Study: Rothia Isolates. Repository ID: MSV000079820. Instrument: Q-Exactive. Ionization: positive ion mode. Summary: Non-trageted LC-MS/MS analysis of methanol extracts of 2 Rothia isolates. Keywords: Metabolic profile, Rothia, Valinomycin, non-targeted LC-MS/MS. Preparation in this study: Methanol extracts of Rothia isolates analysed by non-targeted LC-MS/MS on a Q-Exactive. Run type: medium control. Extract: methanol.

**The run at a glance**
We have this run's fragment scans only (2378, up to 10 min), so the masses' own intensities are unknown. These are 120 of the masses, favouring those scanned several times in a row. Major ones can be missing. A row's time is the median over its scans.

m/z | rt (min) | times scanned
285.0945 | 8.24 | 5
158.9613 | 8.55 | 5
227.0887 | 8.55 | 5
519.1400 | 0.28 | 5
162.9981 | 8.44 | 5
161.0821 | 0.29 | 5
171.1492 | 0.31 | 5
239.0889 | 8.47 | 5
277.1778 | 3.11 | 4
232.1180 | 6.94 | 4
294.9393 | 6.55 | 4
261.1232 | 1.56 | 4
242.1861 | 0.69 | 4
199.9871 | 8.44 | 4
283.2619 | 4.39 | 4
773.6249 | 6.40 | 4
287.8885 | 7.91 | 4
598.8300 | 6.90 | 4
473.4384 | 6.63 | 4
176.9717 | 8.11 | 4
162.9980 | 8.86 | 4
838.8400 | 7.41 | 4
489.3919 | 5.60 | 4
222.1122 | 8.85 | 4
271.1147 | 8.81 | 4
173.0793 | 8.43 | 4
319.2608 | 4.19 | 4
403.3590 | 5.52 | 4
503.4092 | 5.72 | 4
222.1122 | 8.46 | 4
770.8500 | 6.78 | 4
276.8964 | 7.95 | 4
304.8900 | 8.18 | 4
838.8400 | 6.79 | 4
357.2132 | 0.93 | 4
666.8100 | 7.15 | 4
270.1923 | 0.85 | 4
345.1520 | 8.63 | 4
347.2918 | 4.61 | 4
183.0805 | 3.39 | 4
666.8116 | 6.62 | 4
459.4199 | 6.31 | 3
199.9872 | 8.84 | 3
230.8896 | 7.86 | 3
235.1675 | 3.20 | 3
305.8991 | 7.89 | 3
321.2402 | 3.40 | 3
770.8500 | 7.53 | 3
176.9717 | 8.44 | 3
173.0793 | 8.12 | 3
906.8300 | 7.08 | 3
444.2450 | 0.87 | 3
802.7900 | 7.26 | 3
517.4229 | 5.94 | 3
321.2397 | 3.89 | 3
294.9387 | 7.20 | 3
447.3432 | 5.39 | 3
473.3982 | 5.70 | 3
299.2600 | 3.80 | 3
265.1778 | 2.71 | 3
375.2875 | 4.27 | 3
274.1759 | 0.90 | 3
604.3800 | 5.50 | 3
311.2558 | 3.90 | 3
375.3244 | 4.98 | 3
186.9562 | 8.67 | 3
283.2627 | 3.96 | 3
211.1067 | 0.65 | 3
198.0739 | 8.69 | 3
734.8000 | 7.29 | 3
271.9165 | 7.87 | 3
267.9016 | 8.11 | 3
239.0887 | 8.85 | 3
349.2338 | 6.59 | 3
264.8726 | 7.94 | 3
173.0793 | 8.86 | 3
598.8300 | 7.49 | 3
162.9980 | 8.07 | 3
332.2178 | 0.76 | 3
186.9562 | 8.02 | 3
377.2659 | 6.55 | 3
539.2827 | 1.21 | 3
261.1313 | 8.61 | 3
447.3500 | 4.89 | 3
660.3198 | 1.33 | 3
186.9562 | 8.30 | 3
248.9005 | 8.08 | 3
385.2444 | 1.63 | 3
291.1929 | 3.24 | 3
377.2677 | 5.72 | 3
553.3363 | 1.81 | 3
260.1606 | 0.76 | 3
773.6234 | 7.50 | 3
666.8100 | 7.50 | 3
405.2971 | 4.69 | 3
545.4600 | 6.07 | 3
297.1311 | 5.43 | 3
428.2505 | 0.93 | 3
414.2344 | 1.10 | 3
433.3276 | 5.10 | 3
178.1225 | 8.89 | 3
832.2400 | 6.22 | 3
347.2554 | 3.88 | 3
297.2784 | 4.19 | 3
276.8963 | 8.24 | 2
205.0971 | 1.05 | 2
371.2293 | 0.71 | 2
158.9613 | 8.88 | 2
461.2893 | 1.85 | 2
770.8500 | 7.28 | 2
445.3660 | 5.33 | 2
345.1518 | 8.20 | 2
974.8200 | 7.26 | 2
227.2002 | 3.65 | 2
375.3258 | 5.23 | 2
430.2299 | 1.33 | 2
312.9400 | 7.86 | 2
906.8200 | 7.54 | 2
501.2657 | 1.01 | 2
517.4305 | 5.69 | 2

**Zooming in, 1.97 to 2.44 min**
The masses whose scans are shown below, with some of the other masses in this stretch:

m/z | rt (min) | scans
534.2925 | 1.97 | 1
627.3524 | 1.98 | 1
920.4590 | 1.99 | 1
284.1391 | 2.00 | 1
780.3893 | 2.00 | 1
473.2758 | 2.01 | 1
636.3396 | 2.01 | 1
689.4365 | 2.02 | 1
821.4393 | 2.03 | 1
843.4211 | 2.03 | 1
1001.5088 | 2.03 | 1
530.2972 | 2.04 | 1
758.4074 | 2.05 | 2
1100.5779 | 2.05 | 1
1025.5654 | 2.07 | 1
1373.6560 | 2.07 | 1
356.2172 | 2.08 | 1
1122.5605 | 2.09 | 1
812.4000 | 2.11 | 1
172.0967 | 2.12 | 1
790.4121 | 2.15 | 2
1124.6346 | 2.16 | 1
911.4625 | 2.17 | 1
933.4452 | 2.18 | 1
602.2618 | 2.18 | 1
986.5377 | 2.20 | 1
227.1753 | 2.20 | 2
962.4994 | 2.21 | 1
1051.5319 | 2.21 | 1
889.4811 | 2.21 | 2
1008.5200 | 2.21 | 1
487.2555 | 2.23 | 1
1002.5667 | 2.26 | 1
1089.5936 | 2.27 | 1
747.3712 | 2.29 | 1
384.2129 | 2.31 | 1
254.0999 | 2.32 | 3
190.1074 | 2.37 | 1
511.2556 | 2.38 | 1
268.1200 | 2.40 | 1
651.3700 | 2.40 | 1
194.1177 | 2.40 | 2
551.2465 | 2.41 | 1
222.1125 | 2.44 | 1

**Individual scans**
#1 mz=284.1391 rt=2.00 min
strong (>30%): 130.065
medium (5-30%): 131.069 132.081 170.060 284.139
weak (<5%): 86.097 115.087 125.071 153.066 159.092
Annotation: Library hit: cyclo(L-Trp-L-Pro); C16H17N3O2; [M+H]+; O=C1NC(Cc2c[nH]c3ccccc23)C(=O)N2CCCC12.
Fragment ions:
284.139 C16H18N3O2+ precursor
170.060 C11H8NO+
159.092 C10H11N2+ tryptophan immonium
153.066 C7H9N2O2+
132.081 C9H10N+
130.065 C9H8N+ indolylmethyl (quinolinium)
125.071 C6H9N2O+
115.087 C5H11N2O+

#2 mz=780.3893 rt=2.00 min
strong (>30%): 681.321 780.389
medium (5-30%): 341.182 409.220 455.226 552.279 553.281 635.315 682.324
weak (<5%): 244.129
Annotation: Likely formula C37H55N7O10 ([M+Na]+, ion C37H55N7NaO10+). Confidence 0.93.
Candidates for C37H55N7O10 [M+Na]+, with the chance of each:
0.21 CC(NC(=O)C(N)C(C)C)C(=O)N1CCCC1C(=O)NC(Cc1ccccc1)C(=O)N1CCCC1C(=O)NC(CCC(=O)O)C(=O)NC(C(=O)O)C(C)C (in silico)
0.79 other
Fragment ions:
780.389 C37H55N7NaO10+ precursor
681.321 C32H46N6NaO9+ loss of C5H9NO
635.315 C31H44N6NaO7+

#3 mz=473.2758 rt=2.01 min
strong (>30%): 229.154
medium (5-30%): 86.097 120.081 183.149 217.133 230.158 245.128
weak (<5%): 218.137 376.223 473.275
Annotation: Ion formula C25H37N4O5+; adduct and structure open. Confidence 1.00. Class: Polypeptides.
Fragment ions:
473.275 C25H37N4O5+ precursor
245.128 C14H17N2O2+
229.154 C11H21N2O3+
217.133 C13H17N2O+
183.149 C10H19N2O+
120.081 C8H10N+
86.097 C5H12N+

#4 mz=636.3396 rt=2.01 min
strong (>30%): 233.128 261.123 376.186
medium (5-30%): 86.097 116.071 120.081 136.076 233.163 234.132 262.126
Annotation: Likely formula C34H45N5O7 ([M+H]+, ion C34H46N5O7+). Confidence 1.00.
Candidates for C34H45N5O7 [M+H]+, with the chance of each:
0.07 CCC(C)C(NC(=O)C(N)Cc1ccccc1)C(=O)N1CCCC1C(=O)NC(Cc1ccc(O)cc1)C(=O)N1CCCC1C(=O)O (in silico)
0.05 CC(C)CC(NC(=O)C(N)Cc1ccccc1)C(=O)N1CCCC1C(=O)NC(Cc1ccc(O)cc1)C(=O)N1CCCC1C(=O)O (in silico)
0.88 other
Fragment ions:
376.186 C19H26N3O5+
261.123 C14H17N2O3+
233.128 C13H17N2O2+
136.076 C8H10NO+
120.081 C8H10N+
116.071 C5H10NO2+
86.097 C5H12N+

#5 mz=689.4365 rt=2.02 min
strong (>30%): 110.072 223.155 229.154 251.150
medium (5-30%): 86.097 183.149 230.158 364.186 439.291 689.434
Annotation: [M+H]+ of C34H56N8O7; a weak lead is CC(C)CC(NC(=O)C1CCCN1C(=O)C(CC(C)C)NC(=O)C1CCCN1C(=O)C(CC(C)C)NC(=O)C(N)Cc1cnc[nH]1)C(=O)O or something close to it. Confidence 0.51.
Candidates for C34H56N8O7 [M+H]+, with the chance of each:
0.31 CC(C)CC(NC(=O)C1CCCN1C(=O)C(CC(C)C)NC(=O)C1CCCN1C(=O)C(CC(C)C)NC(=O)C(N)Cc1cnc[nH]1)C(=O)O
0.04 CC(C)CC(N)C(=O)NC(Cc1cnc[nH]1)C(=O)NC(CC(C)C)C(=O)N1CCCC1C(=O)NC(CC(C)C)C(=O)N1CCCC1C(=O)O
0.65 other
Fragment ions:
689.434 C34H57N8O7+ precursor
439.291 C22H39N4O5+
364.186 C18H26N3O5+
251.150 C12H19N4O2+
229.154 C11H21N2O3+
223.155 C11H19N4O+
183.149 C10H19N2O+
110.072 C5H8N3+
86.097 C5H12N+

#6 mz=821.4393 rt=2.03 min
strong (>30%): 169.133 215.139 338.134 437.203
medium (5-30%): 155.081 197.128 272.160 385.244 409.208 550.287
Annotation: Likely formula C38H60N8O12 ([M+H]+, ion C38H61N8O12+). Confidence 0.92.
Candidates for C38H60N8O12 [M+H]+, with the chance of each:
0.20 CC(C)CC(NC(=O)C(NC(=O)C1CCCN1C(=O)C(CCC(=O)O)NC(=O)C1CCC(=O)N1)C(C)C)C(=O)NCC(=O)N1CCCC1C(=O)NC(C(=O)O)C(C)C (in silico)
0.80 other
Fragment ions:
338.134 C15H20N3O6+
272.160 C12H22N3O4+
215.139 C10H19N2O3+
197.128 C10H17N2O2+
169.133 C9H17N2O+
155.081 C7H11N2O2+

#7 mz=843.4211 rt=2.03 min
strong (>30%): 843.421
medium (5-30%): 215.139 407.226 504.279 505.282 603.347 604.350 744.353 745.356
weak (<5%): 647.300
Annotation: Appears at about the same time as scan 6, and together they fit one molecule, C38H60N8O12, as [M+H]+ there and [M+Na]+ here. The ion is then C38H60N8NaO12+.
Candidates for C38H60N8O12 [M+Na]+, with the chance of each:
0.10 CC(C)CC(NC(=O)C(NC(=O)C1CCCN1C(=O)C(CCC(=O)O)NC(=O)C1CCC(=O)N1)C(C)C)C(=O)NCC(=O)N1CCCC1C(=O)NC(C(=O)O)C(C)C (in silico)
0.90 other
Fragment ions:
843.421 C38H60N8NaO12+ precursor
744.353 C33H51N7NaO11+ loss of C5H9NO
215.139 C10H19N2O3+

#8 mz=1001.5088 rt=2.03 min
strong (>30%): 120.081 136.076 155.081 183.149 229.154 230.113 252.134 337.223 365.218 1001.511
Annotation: [M+H]+ of C50H68N10O12; a weak lead is CCC(C)C(NC(=O)C1CCCN1C(=O)CNC(=O)C1CCCN1C(=O)C(Cc1ccccc1)NC(=O)C1CCCN1C(=O)C(N)Cc1ccc(O)cc1)C(=O)N1CCCC1C(=O)NC(CC(N)=O)C(=O)O or something close to it. Confidence 0.52.
Candidates for C50H68N10O12 [M+H]+, with the chance of each:
0.39 CCC(C)C(NC(=O)C1CCCN1C(=O)CNC(=O)C1CCCN1C(=O)C(Cc1ccccc1)NC(=O)C1CCCN1C(=O)C(N)Cc1ccc(O)cc1)C(=O)N1CCCC1C(=O)NC(CC(N)=O)C(=O)O
0.61 other
Fragment ions:
1001.511 C50H69N10O12+ precursor
252.134 C12H18N3O3+
230.113 C9H16N3O4+
229.154 C11H21N2O3+
183.149 C10H19N2O+
155.081 C7H11N2O2+
136.076 C8H10NO+
120.081 C8H10N+

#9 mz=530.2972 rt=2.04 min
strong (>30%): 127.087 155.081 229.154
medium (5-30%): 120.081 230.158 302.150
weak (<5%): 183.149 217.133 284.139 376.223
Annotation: Likely formula C27H39N5O6 ([M+H]+, ion C27H40N5O6+). Confidence 0.99.
Candidates for C27H39N5O6 [M+H]+, with the chance of each:
0.49 CCC(C)C(NC(=O)C1CCCN1C(=O)C(Cc1ccccc1)NC(=O)C1CCCN1C(=O)CN)C(=O)O
0.21 CC(C)CC(NC(=O)C1CCCN1C(=O)C(Cc1ccccc1)NC(=O)C1CCCN1C(=O)CN)C(=O)O
0.30 other
Fragment ions:
376.223 C20H30N3O4+
302.150 C16H20N3O3+
284.139 C16H18N3O2+
229.154 C11H21N2O3+
183.149 C10H19N2O+
155.081 C7H11N2O2+
127.087 C6H11N2O+
120.081 C8H10N+

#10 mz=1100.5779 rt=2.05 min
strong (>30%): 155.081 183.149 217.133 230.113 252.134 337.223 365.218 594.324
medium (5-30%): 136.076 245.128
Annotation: [M+H]+ of C55H77N11O13; a weak lead is CCC(C)C(NC(=O)C1CCCN1C(=O)CNC(=O)C1CCCN1C(=O)C(Cc1ccccc1)NC(=O)C1CCCN1C(=O)C(Cc1ccc(O)cc1)NC(=O)C(N)C(C)C)C(=O)N1CCCC1C(=O)NC(CC(N)=O)C(=O)O or something close to it. Confidence 0.51. Class: Carboxylic acids and derivatives.
Candidates for C55H77N11O13 [M+H]+, with the chance of each:
0.20 CCC(C)C(NC(=O)C1CCCN1C(=O)CNC(=O)C1CCCN1C(=O)C(Cc1ccccc1)NC(=O)C1CCCN1C(=O)C(Cc1ccc(O)cc1)NC(=O)C(N)C(C)C)C(=O)N1CCCC1C(=O)NC(CC(N)=O)C(=O)O
0.80 other
Fragment ions:
252.134 C12H18N3O3+
245.128 C14H17N2O2+
230.113 C9H16N3O4+
217.133 C13H17N2O+
183.149 C10H19N2O+
155.081 C7H11N2O2+
136.076 C8H10NO+

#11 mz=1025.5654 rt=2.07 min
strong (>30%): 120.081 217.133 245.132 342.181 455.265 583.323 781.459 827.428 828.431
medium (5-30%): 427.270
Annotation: Tentative composition C50H77N10O13+. Confidence 0.53.
Fragment ions:
342.181 C19H24N3O3+
217.133 C13H17N2O+
120.081 C8H10N+

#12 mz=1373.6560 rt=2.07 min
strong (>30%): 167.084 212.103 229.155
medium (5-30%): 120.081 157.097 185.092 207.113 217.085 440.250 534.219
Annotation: Low-mass fragments fit 157.097 C7H13N2O2+, 120.081 C8H10N+. Commonly read as 120.081 (phenylalanine immonium), though other structures fit.

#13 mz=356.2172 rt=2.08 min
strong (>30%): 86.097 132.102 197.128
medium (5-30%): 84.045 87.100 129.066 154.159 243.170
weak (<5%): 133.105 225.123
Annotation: Ion formula C17H30N3O5+; adduct and structure open. Confidence 1.00.
Fragment ions:
243.170 C12H23N2O3+
225.123 C11H17N2O3+
197.128 C10H17N2O2+
154.159 C10H20N+
132.102 C6H14NO2+
129.066 C5H9N2O2+
86.097 C5H12N+
84.045 C4H6NO+

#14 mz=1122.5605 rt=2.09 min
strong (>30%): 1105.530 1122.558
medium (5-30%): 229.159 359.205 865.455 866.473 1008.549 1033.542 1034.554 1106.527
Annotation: Appears at about the same time as scan 10, and together they fit one molecule, C55H77N11O13, as [M+H]+ there and [M+Na]+ here. So this ion is probably C55H77N11NaO13+.
Fragment ions:
1122.558 C55H77N11NaO13+ precursor
1106.527 C54H73N11NaO13+ loss of CH4
1105.530 C55H74N10NaO13+ loss of NH3
1033.542 C54H71N11O10+•
229.159 C16H21O+

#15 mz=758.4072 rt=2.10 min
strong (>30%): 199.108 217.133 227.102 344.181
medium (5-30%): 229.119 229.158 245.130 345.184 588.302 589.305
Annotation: Comes out with scan 2, and together they fit one molecule, C37H55N7O10, as [M+Na]+ there and [M+H]+ here. The ion is then C37H56N7O10+.
Candidates for C37H55N7O10 [M+H]+, with the chance of each:
0.22 CC(NC(=O)C(N)C(C)C)C(=O)N1CCCC1C(=O)NC(Cc1ccccc1)C(=O)N1CCCC1C(=O)NC(CCC(=O)O)C(=O)NC(C(=O)O)C(C)C (in silico)
0.78 other
Fragment ions:
588.302 C29H42N5O8+
344.181 C15H26N3O6+
229.158 C16H21O+
229.119 C10H17N2O4+
227.102 C10H15N2O4+
217.133 C13H17N2O+
199.108 C9H15N2O3+

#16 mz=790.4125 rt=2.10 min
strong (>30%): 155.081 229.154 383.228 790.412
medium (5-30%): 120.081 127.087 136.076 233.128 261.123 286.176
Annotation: [M+H]+ of C41H55N7O9; probably CCC(C)C(NC(=O)C1CCCN1C(=O)CNC(=O)C1CCCN1C(=O)C(Cc1ccccc1)NC(=O)C1CCCN1C(=O)C(N)Cc1ccc(O)cc1)C(=O)O or a near isomer. Confidence 0.73.
Fragment ions:
790.412 C41H56N7O9+ precursor
286.176 C13H24N3O4+
261.123 C14H17N2O3+
233.128 C13H17N2O2+
229.154 C11H21N2O3+
155.081 C7H11N2O2+
136.076 C8H10NO+
127.087 C6H11N2O+
120.081 C8H10N+

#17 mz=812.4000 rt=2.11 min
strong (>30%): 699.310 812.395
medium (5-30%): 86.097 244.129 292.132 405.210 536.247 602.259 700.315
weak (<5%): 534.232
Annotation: Low-mass fragments fit 86.097 C5H12N+. Commonly read as 86.097 (leucine or isoleucine immonium), though other structures fit.

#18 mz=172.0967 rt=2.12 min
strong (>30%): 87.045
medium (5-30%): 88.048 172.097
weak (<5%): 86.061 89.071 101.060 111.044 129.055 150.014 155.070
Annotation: Ion formula C8H14NO3+; adduct and structure open. Confidence 0.99.
Fragment ions:
172.097 C8H14NO3+ precursor
155.070 C8H11O3+ loss of NH3
87.045 C4H7O2+ loss of C4H7NO

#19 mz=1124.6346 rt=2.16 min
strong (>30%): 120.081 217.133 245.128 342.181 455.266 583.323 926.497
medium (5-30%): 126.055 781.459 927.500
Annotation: Low-mass fragments fit 126.055 C6H8NO2+, 120.081 C8H10N+. Commonly read as 120.081 (phenylalanine immonium), though other structures fit.

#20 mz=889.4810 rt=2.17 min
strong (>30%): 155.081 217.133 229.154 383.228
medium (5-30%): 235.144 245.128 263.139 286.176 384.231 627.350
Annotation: [M+H]+ of C46H64N8O10; a weak lead is CCC(C)C(NC(=O)C1CCCN1C(=O)CNC(=O)C1CCCN1C(=O)C(Cc1ccccc1)NC(=O)C1CCCN1C(=O)C(Cc1ccc(O)cc1)NC(=O)C(N)C(C)C)C(=O)O or something close to it. Confidence 0.51.
Candidates for C46H64N8O10 [M+H]+, with the chance of each:
0.38 CCC(C)C(NC(=O)C1CCCN1C(=O)CNC(=O)C1CCCN1C(=O)C(Cc1ccccc1)NC(=O)C1CCCN1C(=O)C(Cc1ccc(O)cc1)NC(=O)C(N)C(C)C)C(=O)O
0.62 other
Fragment ions:
627.350 C32H47N6O7+
286.176 C13H24N3O4+
263.139 C14H19N2O3+
245.128 C14H17N2O2+
235.144 C13H19N2O2+
229.154 C11H21N2O3+
217.133 C13H17N2O+
155.081 C7H11N2O2+

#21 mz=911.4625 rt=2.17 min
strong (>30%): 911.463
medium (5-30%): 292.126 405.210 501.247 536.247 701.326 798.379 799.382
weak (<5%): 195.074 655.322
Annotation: Elutes with scan 20, and the two masses fit one molecule, C46H64N8O10, as [M+H]+ there and [M+Na]+ here. [M+Na]+ of C46H64N8O10; a weak lead is CCC(C)C(NC(=O)C1CCCN1C(=O)CNC(=O)C1CCCN1C(=O)C(Cc1ccccc1)NC(=O)C1CCCN1C(=O)C(Cc1ccc(O)cc1)NC(=O)C(N)C(C)C)C(=O)O or something close to it. Confidence 0.54.
Fragment ions:
911.463 C46H64N8NaO10+ precursor
798.379 C40H53N7NaO9+
292.126 C12H19N3NaO4+

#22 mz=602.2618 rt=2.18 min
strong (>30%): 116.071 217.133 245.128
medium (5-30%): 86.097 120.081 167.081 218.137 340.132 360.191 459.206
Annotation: Likely formula C29H39N5O7S ([M+H]+, ion C29H40N5O7S+). Confidence 0.97.
Candidates for C29H39N5O7S [M+H]+, with the chance of each:
0.22 CSCCC(NC(=O)C1CCC(=O)N1)C(=O)N1CCCC1C(=O)NC(Cc1ccccc1)C(=O)N1CCCC1C(=O)O (in silico)
0.78 other
Fragment ions:
459.206 C23H31N4O4S+
340.132 C15H22N3O4S+
245.128 C14H17N2O2+
217.133 C13H17N2O+
167.081 C8H11N2O2+
120.081 C8H10N+
116.071 C5H10NO2+
86.097 C5H12N+

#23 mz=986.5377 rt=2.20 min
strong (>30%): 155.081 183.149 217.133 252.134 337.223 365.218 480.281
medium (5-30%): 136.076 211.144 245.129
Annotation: [M+H]+ of C51H71N9O11; a weak lead is CCC(C)C(NC(=O)C1CCCN1C(=O)CNC(=O)C1CCCN1C(=O)C(Cc1ccccc1)NC(=O)C1CCCN1C(=O)C(Cc1ccc(O)cc1)NC(=O)C(N)C(C)C)C(=O)N1CCCC1C(=O)O or something close to it. Confidence 0.50. Class: Carboxylic acids and derivatives.
Fragment ions:
252.134 C12H18N3O3+
245.129 C14H17N2O2+
217.133 C13H17N2O+
211.144 C11H19N2O2+
183.149 C10H19N2O+
155.081 C7H11N2O2+
136.076 C8H10NO+

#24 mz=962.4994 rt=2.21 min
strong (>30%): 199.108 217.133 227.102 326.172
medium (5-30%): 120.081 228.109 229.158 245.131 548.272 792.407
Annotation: Likely formula C48H67N9O12 ([M+H]+, ion C48H68N9O12+). Confidence 0.88.
Candidates for C48H67N9O12 [M+H]+, with the chance of each:
0.11 CC(NC(=O)C(N)C(C)C)C(=O)N1CCCC1C(=O)NC(Cc1ccccc1)C(=O)N1CCCC1C(=O)NC(CCC(=O)O)C(=O)NC(C(=O)NC(Cc1ccccc1)C(=O)NCC(=O)O)C(C)C (in silico)
0.89 other
Fragment ions:
792.407 C43H58N3O11+
229.158 C14H19N3+•
228.109 C8H14N5O3+
227.102 C10H15N2O4+
217.133 C13H17N2O+
199.108 C9H15N2O3+
120.081 C8H10N+

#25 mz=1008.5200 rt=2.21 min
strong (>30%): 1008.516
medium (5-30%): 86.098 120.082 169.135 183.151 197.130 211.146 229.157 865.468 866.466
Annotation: Appears at about the same time as scan 23, and the two masses fit one molecule, C51H71N9O11, as [M+H]+ there and [M+Na]+ here. So this ion is probably C51H71N9NaO11+.
Fragment ions:
1008.516 C51H71N9NaO11+ precursor
229.157 C14H22NaO+

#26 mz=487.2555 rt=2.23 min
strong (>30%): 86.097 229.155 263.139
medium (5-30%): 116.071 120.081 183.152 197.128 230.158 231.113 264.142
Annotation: Likely formula C25H34N4O6 ([M+H]+, ion C25H35N4O6+). This scan alone may not settle the call. Confidence 0.77.
Candidates for C25H34N4O6 [M+H]+, with the chance of each:
0.07 CC(C)CC(NC(=O)C(Cc1ccccc1)NC(=O)C1CCC(=O)N1)C(=O)N1CCCC1C(=O)O (in silico)
0.04 CCC(C)C(NC(=O)C(Cc1ccccc1)NC(=O)C1CCC(=O)N1)C(=O)N1CCCC1C(=O)O (in silico)
0.89 other
Fragment ions:
263.139 C14H19N2O3+
231.113 C13H15N2O2+
229.155 C11H21N2O3+
197.128 C10H17N2O2+
120.081 C8H10N+
116.071 C5H10NO2+
86.097 C5H12N+

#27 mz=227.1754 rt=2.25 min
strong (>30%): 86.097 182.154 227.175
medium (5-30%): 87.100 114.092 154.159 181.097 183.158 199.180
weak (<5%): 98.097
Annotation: Likely formula C12H22N2O2 ([M+H]+, ion C12H23N2O2+). Confidence 0.97. Class: Carboxylic acids and derivatives.
Candidates for C12H22N2O2 [M+H]+, with the chance of each:
0.51 Cyclo(L-leucyl-leucyl), CC(C)CC1NC(=O)C(CC(C)C)NC1=O
0.04 Cyclo-(Leu-Ile), CCC(C)C1N=C(O)C(CC(C)C)N=C1O
0.45 other
Fragment ions:
227.175 C12H23N2O2+ precursor
199.180 C11H23N2O+ loss of CO
182.154 C11H20NO+ loss of CH3NO
154.159 C10H20N+ loss of C2H3NO2
114.092 C6H12NO+
86.097 C5H12N+

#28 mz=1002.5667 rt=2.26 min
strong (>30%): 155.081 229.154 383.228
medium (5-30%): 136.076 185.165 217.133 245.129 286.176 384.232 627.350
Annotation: Tentative composition C52H76N9O11+. Confidence 0.56.
Fragment ions:
286.176 C13H24N3O4+
245.129 C14H17N2O2+
229.154 C11H21N2O3+
217.133 C13H17N2O+
185.165 C10H21N2O+
155.081 C7H11N2O2+
136.076 C8H10NO+

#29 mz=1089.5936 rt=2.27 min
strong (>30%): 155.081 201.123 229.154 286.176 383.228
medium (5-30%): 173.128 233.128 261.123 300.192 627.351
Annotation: [M+H]+ of C55H80N10O13; a weak lead is CCC(C)C(NC(=O)C1CCCN1C(=O)CNC(=O)C1CCCN1C(=O)C(Cc1ccccc1)NC(=O)C1CCCN1C(=O)C(Cc1ccc(O)cc1)NC(=O)C(NC(=O)C(CC(C)C)NC(=O)C(N)CO)C(C)C)C(=O)O or something close to it. Confidence 0.51.
Fragment ions:
300.192 C14H26N3O4+
286.176 C13H24N3O4+
261.123 C14H17N2O3+
233.128 C13H17N2O2+
229.154 C11H21N2O3+
201.123 C9H17N2O3+
173.128 C8H17N2O2+
155.081 C7H11N2O2+

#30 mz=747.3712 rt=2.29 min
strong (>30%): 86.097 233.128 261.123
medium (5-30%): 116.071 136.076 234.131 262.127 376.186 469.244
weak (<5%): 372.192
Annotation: Likely formula C39H50N6O9 ([M+H]+, ion C39H51N6O9+). Confidence 0.86.
Fragment ions:
376.186 C19H26N3O5+
372.192 C20H26N3O4+
261.123 C14H17N2O3+
233.128 C13H17N2O2+
136.076 C8H10NO+
116.071 C5H10NO2+
86.097 C5H12N+

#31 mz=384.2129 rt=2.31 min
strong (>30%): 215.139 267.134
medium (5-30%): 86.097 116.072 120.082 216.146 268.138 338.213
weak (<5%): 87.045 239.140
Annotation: Candidate ion formulas, none certain: C18H30N3O6+ 0.55. The first would be C18H29N3O6 as [M+H]+. Assuming C18H30N3O6+: assigned product ions: 267.134 C13H19N2O4+, 215.139 C10H19N2O3+, 86.097 C5H12N+.

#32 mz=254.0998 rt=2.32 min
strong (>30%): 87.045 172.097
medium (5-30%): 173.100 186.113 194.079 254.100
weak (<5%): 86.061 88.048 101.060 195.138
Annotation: Tentatively 2-[acetyl(2-acetyloxyethyl)amino]ethyl acetate, CC(=O)OCCN(CCOC(C)=O)C(C)=O (C10H17NO5, [M+Na]+). Confidence 0.65. Class: Carboxylic acids and derivatives.
Candidates for C10H17NO5 [M+Na]+, with the chance of each:
0.65 2-[acetyl(2-acetyloxyethyl)amino]ethyl acetate, CC(=O)OCCN(CCOC(C)=O)C(C)=O
0.35 other
Fragment ions:
254.100 C10H17NNaO5+ precursor
194.079 C8H13NNaO3+ loss of C2H4O2
186.113 C9H16NO3+ loss of CHNaO2
172.097 C8H14NO3+ loss of C2H3NaO2
101.060 C5H9O2+
87.045 C4H7O2+

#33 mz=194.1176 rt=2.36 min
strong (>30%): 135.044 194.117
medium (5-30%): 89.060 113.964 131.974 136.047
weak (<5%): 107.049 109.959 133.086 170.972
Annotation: Ion formula C11H16NO2+; adduct and structure open. Confidence 0.99.
Fragment ions:
194.117 C11H16NO2+ precursor
135.044 C8H7O2+ loss of C3H9N
107.049 C7H7O+ loss of C4H9NO

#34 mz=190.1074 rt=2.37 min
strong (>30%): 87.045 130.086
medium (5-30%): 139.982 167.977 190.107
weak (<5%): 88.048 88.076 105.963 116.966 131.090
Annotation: Ion formula C8H16NO4+; adduct and structure open. Confidence 1.00.
Fragment ions:
190.107 C8H16NO4+ precursor
130.086 C6H12NO2+ loss of C2H4O2
88.076 C4H10NO+
87.045 C4H7O2+

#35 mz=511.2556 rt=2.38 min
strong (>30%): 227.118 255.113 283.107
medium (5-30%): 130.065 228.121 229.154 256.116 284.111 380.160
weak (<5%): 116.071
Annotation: Likely formula C27H34N4O6 ([M+H]+, ion C27H35N4O6+). Confidence 0.96.
Fragment ions:
380.160 C21H22N3O4+
283.107 C16H15N2O3+
255.113 C15H15N2O2+
229.154 C11H21N2O3+
227.118 C14H15N2O+
130.065 C9H8N+

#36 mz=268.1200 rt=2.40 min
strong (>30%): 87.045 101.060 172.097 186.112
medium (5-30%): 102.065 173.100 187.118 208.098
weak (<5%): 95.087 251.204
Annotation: Low-mass fragments fit 101.060 C5H9O2+, 87.045 C4H7O2+.

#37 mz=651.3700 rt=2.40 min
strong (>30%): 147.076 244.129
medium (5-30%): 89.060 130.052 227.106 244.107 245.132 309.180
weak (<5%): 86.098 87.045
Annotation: Ion formula C31H51N6O9+; adduct and structure open. Confidence 0.95.
Fragment ions:
244.129 C10H18N3O4+
147.076 C5H11N2O3+

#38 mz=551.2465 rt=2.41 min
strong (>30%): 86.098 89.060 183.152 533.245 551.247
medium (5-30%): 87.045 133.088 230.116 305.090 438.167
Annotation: Low-mass fragments fit 89.060 C4H9O2+. Commonly read as 89.060 (polyethylene glycol unit), though other structures fit.

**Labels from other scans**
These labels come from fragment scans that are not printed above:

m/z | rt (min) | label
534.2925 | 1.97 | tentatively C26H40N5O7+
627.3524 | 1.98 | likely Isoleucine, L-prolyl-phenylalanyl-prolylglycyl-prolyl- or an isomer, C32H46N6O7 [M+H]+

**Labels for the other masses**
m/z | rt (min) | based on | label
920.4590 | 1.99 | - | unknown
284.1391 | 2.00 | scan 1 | putatively cyclo(L-Trp-L-Pro), C16H17N3O2 [M+H]+
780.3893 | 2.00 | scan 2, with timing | probably [M+Na]+ of the molecule that gives 758.4074 (C37H55N7O10)
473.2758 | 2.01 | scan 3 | C25H37N4O5+
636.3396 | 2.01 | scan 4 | probably C34H45N5O7 [M+H]+
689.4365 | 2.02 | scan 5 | tentatively CC(C)CC(NC(=O)C1CCCN1C(=O)C(CC(C)C)NC(=O)C1CCCN1C(=O)C(CC(C)C)NC(=O)C(N)Cc1cnc[nH]1)C(=O)O or an isomer, C34H56N8O7 [M+H]+
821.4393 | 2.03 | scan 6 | probably C38H60N8O12 [M+H]+
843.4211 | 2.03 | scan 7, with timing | probably [M+Na]+ of the molecule that gives 821.4393 (C38H60N8O12)
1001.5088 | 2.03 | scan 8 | tentatively CCC(C)C(NC(=O)C1CCCN1C(=O)CNC(=O)C1CCCN1C(=O)C(Cc1ccccc1)NC(=O)C1CCCN1C(=O)C(N)Cc1ccc(O)cc1)C(=O)N1CCCC1C(=O)NC(CC(N)=O)C(=O)O or an isomer, C50H68N10O12 [M+H]+
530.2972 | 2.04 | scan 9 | probably C27H39N5O6 [M+H]+
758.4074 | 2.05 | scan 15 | probably C37H55N7O10 [M+H]+
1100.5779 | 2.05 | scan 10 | tentatively CCC(C)C(NC(=O)C1CCCN1C(=O)CNC(=O)C1CCCN1C(=O)C(Cc1ccccc1)NC(=O)C1CCCN1C(=O)C(Cc1ccc(O)cc1)NC(=O)C(N)C(C)C)C(=O)N1CCCC1C(=O)NC(CC(N)=O)C(=O)O or an isomer, C55H77N11O13 [M+H]+
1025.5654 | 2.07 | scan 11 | tentatively C50H77N10O13+
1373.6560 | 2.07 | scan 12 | unknown
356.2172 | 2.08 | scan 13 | C17H30N3O5+
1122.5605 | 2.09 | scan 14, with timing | probably [M+Na]+ of the molecule that gives 1100.5779 (C55H77N11O13)
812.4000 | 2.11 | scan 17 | unknown
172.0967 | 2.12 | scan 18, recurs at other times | C8H14NO3+ (perhaps background, or a peak's tail)
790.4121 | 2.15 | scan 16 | likely CCC(C)C(NC(=O)C1CCCN1C(=O)CNC(=O)C1CCCN1C(=O)C(Cc1ccccc1)NC(=O)C1CCCN1C(=O)C(N)Cc1ccc(O)cc1)C(=O)O or an isomer, C41H55N7O9 [M+H]+
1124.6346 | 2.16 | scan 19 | unknown
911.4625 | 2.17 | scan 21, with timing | probably [M+Na]+ of the molecule that gives 889.4811 (C46H64N8O10)
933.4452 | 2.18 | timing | probably [M+2Na-H]+ of the molecule that gives 889.4811 (C46H64N8O10)
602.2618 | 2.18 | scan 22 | probably C29H39N5O7S [M+H]+
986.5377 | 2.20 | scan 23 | tentatively CCC(C)C(NC(=O)C1CCCN1C(=O)CNC(=O)C1CCCN1C(=O)C(Cc1ccccc1)NC(=O)C1CCCN1C(=O)C(Cc1ccc(O)cc1)NC(=O)C(N)C(C)C)C(=O)N1CCCC1C(=O)O or an isomer, C51H71N9O11 [M+H]+
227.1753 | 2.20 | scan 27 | probably C12H22N2O2 [M+H]+
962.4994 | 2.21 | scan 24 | probably C48H67N9O12 [M+H]+
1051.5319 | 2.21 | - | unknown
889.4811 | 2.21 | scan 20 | tentatively CCC(C)C(NC(=O)C1CCCN1C(=O)CNC(=O)C1CCCN1C(=O)C(Cc1ccccc1)NC(=O)C1CCCN1C(=O)C(Cc1ccc(O)cc1)NC(=O)C(N)C(C)C)C(=O)O or an isomer, C46H64N8O10 [M+H]+
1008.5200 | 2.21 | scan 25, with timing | probably [M+Na]+ of the molecule that gives 986.5377 (C51H71N9O11)
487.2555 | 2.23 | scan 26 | probably C25H34N4O6 [M+H]+
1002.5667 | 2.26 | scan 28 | tentatively C52H76N9O11+
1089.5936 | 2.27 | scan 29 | tentatively CCC(C)C(NC(=O)C1CCCN1C(=O)CNC(=O)C1CCCN1C(=O)C(Cc1ccccc1)NC(=O)C1CCCN1C(=O)C(Cc1ccc(O)cc1)NC(=O)C(NC(=O)C(CC(C)C)NC(=O)C(N)CO)C(C)C)C(=O)O or an isomer, C55H80N10O13 [M+H]+
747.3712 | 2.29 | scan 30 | probably C39H50N6O9 [M+H]+
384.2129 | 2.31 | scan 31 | unknown
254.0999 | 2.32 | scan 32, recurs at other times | tentatively 2-[acetyl(2-acetyloxyethyl)amino]ethyl acetate, C10H17NO5 [M+Na]+, usually a lab contaminant (perhaps background, or a peak's tail)
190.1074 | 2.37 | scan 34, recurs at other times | C8H16NO4+ (perhaps background, or a peak's tail)
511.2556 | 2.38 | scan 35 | probably C27H34N4O6 [M+H]+
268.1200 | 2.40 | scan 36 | unknown
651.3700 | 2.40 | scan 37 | C31H51N6O9+
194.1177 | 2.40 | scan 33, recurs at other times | C11H16NO2+ (perhaps background, or a peak's tail)
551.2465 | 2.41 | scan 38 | unknown
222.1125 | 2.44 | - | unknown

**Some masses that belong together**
- At 2.03 min, 2 masses probably come from one molecule, C38H60N8O12: 821.4393 [M+H]+ and 843.4211 [M+Na]+.
- At 2.05 min, 2 masses probably come from one molecule, C37H55N7O10: 758.4074 [M+H]+ and 780.3893 [M+Na]+.
- At 2.05 min, 2 masses probably come from one molecule, tentatively CCC(C)C(NC(=O)C1CCCN1C(=O)CNC(=O)C1CCCN1C(=O)C(Cc1ccccc1)NC(=O)C1CCCN1C(=O)C(Cc1ccc(O)cc1)NC(=O)C(N)C(C)C)C(=O)N1CCCC1C(=O)NC(CC(N)=O)C(=O)O or an isomer (C55H77N11O13): 1100.5779 [M+H]+ and 1122.5605 [M+Na]+.
- At 2.20 min, 2 masses probably come from one molecule, tentatively CCC(C)C(NC(=O)C1CCCN1C(=O)CNC(=O)C1CCCN1C(=O)C(Cc1ccccc1)NC(=O)C1CCCN1C(=O)C(Cc1ccc(O)cc1)NC(=O)C(N)C(C)C)C(=O)N1CCCC1C(=O)O or an isomer (C51H71N9O11): 986.5377 [M+H]+ and 1008.5200 [M+Na]+.
- At 2.21 min, 3 masses probably come from one molecule, tentatively CCC(C)C(NC(=O)C1CCCN1C(=O)CNC(=O)C1CCCN1C(=O)C(Cc1ccccc1)NC(=O)C1CCCN1C(=O)C(Cc1ccc(O)cc1)NC(=O)C(N)C(C)C)C(=O)O or an isomer (C46H64N8O10): 889.4811 [M+H]+, 911.4625 [M+Na]+ and 933.4452 [M+2Na-H]+.